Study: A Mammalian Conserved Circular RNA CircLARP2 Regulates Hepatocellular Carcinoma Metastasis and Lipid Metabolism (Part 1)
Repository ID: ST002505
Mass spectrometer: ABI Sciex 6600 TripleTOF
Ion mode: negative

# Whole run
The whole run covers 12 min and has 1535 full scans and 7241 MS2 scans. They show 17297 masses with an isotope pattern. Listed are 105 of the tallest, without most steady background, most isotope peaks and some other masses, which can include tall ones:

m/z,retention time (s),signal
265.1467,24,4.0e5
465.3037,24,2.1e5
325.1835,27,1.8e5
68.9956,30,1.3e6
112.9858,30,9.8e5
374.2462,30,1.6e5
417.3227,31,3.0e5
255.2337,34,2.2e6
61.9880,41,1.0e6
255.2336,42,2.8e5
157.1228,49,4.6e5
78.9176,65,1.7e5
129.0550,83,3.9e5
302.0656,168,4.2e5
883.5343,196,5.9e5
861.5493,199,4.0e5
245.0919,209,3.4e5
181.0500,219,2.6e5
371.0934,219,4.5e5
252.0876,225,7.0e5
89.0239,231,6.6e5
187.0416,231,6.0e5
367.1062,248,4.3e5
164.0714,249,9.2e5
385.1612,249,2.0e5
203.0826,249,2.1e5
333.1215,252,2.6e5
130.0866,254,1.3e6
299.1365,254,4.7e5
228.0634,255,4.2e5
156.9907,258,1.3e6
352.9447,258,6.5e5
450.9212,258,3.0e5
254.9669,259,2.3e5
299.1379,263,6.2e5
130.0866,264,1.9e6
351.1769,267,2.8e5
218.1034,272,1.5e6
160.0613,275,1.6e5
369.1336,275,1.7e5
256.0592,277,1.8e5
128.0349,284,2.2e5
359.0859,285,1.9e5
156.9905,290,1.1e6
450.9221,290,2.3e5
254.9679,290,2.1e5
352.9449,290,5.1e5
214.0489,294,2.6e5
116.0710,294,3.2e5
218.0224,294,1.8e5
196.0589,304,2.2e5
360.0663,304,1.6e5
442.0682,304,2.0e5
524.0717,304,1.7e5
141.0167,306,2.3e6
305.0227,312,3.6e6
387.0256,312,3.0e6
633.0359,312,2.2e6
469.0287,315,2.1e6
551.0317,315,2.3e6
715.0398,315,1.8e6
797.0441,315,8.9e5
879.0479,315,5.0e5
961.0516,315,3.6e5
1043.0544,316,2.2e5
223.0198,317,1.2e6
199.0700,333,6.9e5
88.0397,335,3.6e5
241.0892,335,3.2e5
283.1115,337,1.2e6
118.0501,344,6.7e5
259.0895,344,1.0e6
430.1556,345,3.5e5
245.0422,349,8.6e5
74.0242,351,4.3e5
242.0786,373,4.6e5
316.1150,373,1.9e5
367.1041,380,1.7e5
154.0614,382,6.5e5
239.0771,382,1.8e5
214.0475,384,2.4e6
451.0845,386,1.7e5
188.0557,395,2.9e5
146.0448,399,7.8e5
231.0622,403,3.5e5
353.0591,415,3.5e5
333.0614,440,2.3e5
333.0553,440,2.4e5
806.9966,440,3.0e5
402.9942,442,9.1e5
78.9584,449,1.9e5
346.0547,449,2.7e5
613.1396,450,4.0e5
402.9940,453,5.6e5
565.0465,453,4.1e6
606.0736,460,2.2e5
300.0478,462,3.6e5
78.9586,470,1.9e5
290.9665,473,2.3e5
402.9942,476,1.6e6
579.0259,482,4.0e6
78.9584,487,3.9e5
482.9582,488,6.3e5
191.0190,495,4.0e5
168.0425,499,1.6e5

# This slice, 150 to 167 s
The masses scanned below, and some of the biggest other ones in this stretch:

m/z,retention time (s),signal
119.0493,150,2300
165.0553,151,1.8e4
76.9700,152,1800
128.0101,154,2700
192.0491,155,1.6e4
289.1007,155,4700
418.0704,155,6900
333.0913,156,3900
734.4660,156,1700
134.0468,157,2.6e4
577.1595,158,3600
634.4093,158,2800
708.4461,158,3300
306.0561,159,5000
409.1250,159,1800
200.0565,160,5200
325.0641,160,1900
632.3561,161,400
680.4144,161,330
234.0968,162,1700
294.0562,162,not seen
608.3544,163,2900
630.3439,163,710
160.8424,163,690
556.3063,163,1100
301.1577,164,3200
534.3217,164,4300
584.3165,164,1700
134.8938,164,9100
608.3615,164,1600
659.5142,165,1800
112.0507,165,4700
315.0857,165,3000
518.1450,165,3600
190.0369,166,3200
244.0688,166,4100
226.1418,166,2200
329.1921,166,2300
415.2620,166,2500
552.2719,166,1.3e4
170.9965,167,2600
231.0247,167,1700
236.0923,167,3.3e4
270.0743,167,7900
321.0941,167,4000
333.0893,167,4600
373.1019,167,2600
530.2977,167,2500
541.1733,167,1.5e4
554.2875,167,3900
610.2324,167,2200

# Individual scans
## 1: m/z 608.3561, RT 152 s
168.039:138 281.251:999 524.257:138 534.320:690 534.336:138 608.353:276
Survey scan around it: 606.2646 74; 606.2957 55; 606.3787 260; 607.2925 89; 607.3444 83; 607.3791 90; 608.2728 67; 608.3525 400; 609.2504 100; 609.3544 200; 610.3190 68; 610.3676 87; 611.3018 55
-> Tentative composition C29H55NO10P-. A better scan would help confirm this.

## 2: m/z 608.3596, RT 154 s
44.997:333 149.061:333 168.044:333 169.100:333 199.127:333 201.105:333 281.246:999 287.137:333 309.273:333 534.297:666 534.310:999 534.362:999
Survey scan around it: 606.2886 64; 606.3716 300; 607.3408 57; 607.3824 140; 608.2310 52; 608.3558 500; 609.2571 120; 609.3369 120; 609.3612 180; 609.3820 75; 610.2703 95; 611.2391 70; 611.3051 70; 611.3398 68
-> Tentative composition C29H55NO10P-. A better scan would help confirm this.

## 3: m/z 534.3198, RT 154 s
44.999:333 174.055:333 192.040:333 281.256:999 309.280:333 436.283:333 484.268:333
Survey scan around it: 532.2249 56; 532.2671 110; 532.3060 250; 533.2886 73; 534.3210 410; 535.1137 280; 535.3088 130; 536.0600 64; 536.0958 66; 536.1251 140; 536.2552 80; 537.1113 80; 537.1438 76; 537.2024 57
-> Elutes with scan 1, whose fragments include this mass, so it may be a piece broken off in the ion source. Going by this scan only: Composition C26H49NO8P-; not identified further. A better scan would help confirm this.

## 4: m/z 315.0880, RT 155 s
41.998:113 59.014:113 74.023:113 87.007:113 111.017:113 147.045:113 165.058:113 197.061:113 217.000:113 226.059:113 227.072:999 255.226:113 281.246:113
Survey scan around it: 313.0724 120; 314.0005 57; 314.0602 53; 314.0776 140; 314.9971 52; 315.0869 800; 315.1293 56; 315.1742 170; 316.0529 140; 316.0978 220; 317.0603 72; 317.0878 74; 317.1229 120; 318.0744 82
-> Tentative composition C17H15O6-. A better scan would help confirm this.
Peak formulas, by exact mass:
  59.014 = C2H3O2-
  147.045 = C9H7O2-
  197.061 = C13H9O2-
  227.072 = C14H11O3- loss of C3H4O3

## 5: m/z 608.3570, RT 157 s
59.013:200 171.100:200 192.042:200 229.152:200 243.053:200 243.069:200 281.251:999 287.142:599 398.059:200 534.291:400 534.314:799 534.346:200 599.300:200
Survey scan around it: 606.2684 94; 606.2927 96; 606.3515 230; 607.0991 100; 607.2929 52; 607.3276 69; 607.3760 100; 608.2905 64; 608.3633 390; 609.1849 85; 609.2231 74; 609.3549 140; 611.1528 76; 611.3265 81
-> Tentative composition C29H55NO10P-. A better scan would help confirm this.

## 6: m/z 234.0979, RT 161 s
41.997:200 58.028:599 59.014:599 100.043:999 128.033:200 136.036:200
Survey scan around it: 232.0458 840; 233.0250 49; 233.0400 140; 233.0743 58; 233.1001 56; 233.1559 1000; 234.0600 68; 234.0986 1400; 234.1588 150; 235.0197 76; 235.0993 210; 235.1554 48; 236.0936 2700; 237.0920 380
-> Tentative composition C9H16NO6-. A better scan would help confirm this. Some main peaks are unassigned, so the spectrum may be mixed.

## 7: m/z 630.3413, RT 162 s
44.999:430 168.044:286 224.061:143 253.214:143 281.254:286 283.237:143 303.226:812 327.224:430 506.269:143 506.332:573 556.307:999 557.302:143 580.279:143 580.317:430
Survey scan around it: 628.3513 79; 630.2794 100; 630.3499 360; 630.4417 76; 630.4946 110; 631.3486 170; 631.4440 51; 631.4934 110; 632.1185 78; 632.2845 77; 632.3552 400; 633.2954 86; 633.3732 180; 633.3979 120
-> Elutes with scan 5, and the two masses fit one molecule, C27H52NO8P, as [M+CH3COO]- there and [M-H+CH3COONa]- here. The ion is then C29H54NNaO10P-.

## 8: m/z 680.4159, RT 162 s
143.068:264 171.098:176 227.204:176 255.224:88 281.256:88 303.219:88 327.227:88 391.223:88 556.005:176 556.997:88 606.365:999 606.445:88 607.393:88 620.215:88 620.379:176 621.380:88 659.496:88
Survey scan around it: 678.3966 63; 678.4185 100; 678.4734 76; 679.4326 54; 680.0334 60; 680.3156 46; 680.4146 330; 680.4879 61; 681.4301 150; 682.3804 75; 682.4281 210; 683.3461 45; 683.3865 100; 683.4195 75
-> Composition C33H63NO11P-; not identified further. Another ion of the same compound would help confirm this. Some main peaks are unassigned, so the spectrum may be mixed. The spectrum may be mixed.

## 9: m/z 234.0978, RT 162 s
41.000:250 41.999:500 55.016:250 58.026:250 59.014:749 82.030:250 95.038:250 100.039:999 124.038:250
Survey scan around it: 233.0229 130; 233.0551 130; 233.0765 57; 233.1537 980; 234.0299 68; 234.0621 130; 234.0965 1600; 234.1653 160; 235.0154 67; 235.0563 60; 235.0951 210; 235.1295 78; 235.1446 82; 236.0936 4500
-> Tentative composition C9H16NO6-. A better scan would help confirm this.
Candidates for C9H17NO6 [M-H]-, with the chance of each:
  Methyl 2-acetamido-2-deoxy-glucopyranoside, COC1OC(CO)C(O)C(O)C1NC(C)=O, p=12%
  CC(=O)NC1C(O)OC(CCO)C(O)C1O, p=8%
  COC1C(O)C(CO)OC(O)C1NC(C)=O, p=6%
  COCC1OC(O)C(NC(C)=O)C(O)C1O, p=5%
  COC(C(O)CO)C(O)C(C=O)NC(C)=O, p=3%
  something else, p=66%
Peak formulas, by exact mass:
  41.999 = CNO-
  59.014 = C2H3O2-
  82.030 = C4H4NO-

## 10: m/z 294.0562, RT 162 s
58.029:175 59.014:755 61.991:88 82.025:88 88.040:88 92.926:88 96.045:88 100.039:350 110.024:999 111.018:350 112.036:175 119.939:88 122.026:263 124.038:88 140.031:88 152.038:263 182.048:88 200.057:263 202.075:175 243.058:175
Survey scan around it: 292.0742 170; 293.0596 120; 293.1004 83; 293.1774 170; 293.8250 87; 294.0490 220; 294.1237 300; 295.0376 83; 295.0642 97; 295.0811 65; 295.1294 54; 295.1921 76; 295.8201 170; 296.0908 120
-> Fragments with one fitting formula: 110.024 C5H4NO2-, 88.040 C3H6NO2-, 59.014 C2H3O2-, 58.029 C2H4NO-.

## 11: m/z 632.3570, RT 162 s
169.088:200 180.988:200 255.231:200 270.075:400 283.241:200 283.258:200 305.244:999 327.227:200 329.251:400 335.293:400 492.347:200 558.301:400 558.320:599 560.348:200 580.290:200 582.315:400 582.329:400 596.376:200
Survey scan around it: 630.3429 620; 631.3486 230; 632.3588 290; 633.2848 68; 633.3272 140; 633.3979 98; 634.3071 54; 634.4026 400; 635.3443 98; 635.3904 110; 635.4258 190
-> Tentative composition C31H55NO10P-.
Peak formulas, by exact mass:
  169.088 = C9H13O3-
  255.231 = C16H31O2-
  283.241 = C21H31-
  329.251 = C22H33O2-
  335.293 = C22H39O2-
  492.347 = C25H51NO6P-
  558.320 = C28H49NO8P- loss of C3H6O2
  582.315 = C30H49NO8P-

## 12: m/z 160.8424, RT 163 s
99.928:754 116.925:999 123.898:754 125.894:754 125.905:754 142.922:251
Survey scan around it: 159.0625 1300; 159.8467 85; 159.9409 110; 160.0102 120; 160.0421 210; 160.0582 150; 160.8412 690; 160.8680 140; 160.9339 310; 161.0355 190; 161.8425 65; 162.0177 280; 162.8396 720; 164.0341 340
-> Likely inorganic or metal-containing ion. A better scan would help confirm this. The spectrum may be mixed.

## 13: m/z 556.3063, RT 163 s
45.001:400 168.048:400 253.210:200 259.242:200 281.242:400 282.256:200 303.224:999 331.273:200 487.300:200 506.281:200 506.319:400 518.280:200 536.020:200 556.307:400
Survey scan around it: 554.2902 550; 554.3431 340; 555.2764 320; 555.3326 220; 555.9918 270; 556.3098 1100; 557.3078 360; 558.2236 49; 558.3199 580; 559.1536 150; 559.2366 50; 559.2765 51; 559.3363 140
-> Tentative composition C26H48NNaO8P-. Another ion of the same compound would help confirm this.

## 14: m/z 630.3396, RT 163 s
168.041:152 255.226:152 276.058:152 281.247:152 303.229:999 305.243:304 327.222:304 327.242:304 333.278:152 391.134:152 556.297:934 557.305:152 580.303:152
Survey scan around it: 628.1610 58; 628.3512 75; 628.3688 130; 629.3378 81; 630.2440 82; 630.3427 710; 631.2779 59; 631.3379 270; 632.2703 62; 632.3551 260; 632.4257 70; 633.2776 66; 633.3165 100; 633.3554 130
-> Appears at about the same time as scan 5, and together they fit one molecule, C27H52NO8P, as [M+CH3COO]- there and [M-H+CH3COONa]- here. The ion is then C29H54NNaO10P-.
Peak formulas, by exact mass:
  303.229 = C18H32NaO2-
  305.243 = C18H34NaO2-
  556.297 = C26H48NNaO8P- loss of C3H6O2

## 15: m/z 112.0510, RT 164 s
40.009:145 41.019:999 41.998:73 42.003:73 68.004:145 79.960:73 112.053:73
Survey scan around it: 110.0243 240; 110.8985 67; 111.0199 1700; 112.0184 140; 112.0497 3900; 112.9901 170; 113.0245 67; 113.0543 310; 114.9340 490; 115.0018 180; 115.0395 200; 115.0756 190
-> Composition C4H6N3O-; not identified further. A better scan would help confirm this. Some main peaks are unassigned, so the spectrum may be mixed.

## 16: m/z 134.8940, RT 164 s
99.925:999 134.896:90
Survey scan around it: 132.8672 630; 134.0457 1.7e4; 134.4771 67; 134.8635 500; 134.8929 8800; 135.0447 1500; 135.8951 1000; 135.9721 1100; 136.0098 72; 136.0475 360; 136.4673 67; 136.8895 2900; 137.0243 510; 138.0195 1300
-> Likely inorganic or metal-containing ion.

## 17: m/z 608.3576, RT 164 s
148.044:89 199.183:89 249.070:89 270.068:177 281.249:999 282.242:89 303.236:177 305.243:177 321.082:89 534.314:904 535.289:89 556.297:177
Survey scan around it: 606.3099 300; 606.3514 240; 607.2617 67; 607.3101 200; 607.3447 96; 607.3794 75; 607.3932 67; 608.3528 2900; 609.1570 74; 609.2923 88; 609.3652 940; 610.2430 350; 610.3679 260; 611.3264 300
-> Probably PC 20:1, C28H54NO8P, as [M+HCOO]-.

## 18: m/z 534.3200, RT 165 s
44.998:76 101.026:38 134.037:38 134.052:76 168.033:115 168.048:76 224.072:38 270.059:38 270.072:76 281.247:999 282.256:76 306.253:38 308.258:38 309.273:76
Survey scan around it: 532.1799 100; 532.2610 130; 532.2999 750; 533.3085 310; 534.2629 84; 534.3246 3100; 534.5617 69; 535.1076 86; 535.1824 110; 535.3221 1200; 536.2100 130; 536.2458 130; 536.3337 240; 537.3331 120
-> This mass peaks at the same time as that of scan 1, which has this ion among its fragments, so it may be a piece broken off in the ion source. From this scan alone: A weak lead: PE 21:1, C26H50NO8P, [M-H]-. A better scan would help confirm this.
Peak formulas, by exact mass:
  44.998 = CHO2-
  270.072 = C8H17NO7P-
  281.247 = C18H33O2-

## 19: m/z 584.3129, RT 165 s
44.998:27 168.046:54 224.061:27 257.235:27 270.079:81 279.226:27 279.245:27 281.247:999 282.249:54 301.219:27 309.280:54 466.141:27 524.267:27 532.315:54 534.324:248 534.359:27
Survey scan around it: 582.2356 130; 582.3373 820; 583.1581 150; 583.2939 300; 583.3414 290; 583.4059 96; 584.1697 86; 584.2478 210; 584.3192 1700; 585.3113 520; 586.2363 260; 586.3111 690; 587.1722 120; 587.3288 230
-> Comes out with scan 5, and the two masses fit one molecule, C27H52NO8P, as [M+CH3COO]- there and [M+Cl]- here. Without that clue: Candidate ion formulas, none certain: C33H47NO6P-, score 0.27; C26H52NO9P2-, score 0.23.

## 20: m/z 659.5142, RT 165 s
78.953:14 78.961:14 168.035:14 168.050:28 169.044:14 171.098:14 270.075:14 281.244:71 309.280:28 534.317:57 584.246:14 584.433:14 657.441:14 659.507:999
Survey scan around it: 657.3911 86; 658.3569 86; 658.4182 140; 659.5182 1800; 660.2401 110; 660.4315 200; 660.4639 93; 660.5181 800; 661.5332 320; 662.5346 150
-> Tentative composition C36H72N2O6P-.

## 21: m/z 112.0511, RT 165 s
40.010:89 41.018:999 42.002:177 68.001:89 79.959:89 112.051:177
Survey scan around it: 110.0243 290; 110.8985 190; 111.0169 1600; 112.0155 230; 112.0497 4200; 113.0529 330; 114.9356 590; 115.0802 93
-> Composition C4H6N3O-; not identified further. A better scan would help confirm this. Some main peaks are unassigned, so the spectrum may be mixed.

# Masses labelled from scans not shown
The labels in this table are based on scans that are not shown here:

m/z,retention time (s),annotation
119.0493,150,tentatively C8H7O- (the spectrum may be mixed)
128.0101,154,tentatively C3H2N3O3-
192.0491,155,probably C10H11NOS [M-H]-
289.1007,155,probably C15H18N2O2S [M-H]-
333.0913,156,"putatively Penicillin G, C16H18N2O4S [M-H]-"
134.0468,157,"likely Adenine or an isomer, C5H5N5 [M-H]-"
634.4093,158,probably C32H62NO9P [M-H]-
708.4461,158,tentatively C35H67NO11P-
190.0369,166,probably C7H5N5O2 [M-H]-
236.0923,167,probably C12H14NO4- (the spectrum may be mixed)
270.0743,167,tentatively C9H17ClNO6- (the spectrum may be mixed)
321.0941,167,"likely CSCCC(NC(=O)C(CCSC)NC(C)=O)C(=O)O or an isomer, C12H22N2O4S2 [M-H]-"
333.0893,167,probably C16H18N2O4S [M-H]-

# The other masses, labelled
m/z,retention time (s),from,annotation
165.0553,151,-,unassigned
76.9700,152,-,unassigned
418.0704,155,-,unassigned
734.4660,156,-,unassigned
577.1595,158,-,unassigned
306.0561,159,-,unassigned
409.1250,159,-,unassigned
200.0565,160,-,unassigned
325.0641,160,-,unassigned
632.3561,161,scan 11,tentatively C31H55NO10P-
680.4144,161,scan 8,probably C33H63NO11P- (the spectrum may be mixed)
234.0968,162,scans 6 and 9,tentatively C9H16NO6- (the spectrum may be mixed)
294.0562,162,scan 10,unassigned
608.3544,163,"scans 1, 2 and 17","likely PC 20:1, C28H54NO8P [M+HCOO]-"
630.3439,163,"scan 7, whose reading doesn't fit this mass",unassigned
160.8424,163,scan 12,probably an inorganic or metal-containing ion
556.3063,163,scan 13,tentatively C26H48NNaO8P-
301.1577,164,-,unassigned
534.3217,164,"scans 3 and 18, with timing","tentatively PE 21:1, C26H50NO8P [M-H]-, though it may just be an in-source fragment of the molecule that gives 608.3544 (likely PC 20:1)"
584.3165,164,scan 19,unassigned
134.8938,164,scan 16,probably an inorganic or metal-containing ion
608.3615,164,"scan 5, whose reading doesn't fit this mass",unassigned
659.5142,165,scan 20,tentatively C36H72N2O6P-
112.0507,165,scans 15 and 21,probably C4H6N3O- (the spectrum may be mixed)
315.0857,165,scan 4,tentatively C17H15O6-
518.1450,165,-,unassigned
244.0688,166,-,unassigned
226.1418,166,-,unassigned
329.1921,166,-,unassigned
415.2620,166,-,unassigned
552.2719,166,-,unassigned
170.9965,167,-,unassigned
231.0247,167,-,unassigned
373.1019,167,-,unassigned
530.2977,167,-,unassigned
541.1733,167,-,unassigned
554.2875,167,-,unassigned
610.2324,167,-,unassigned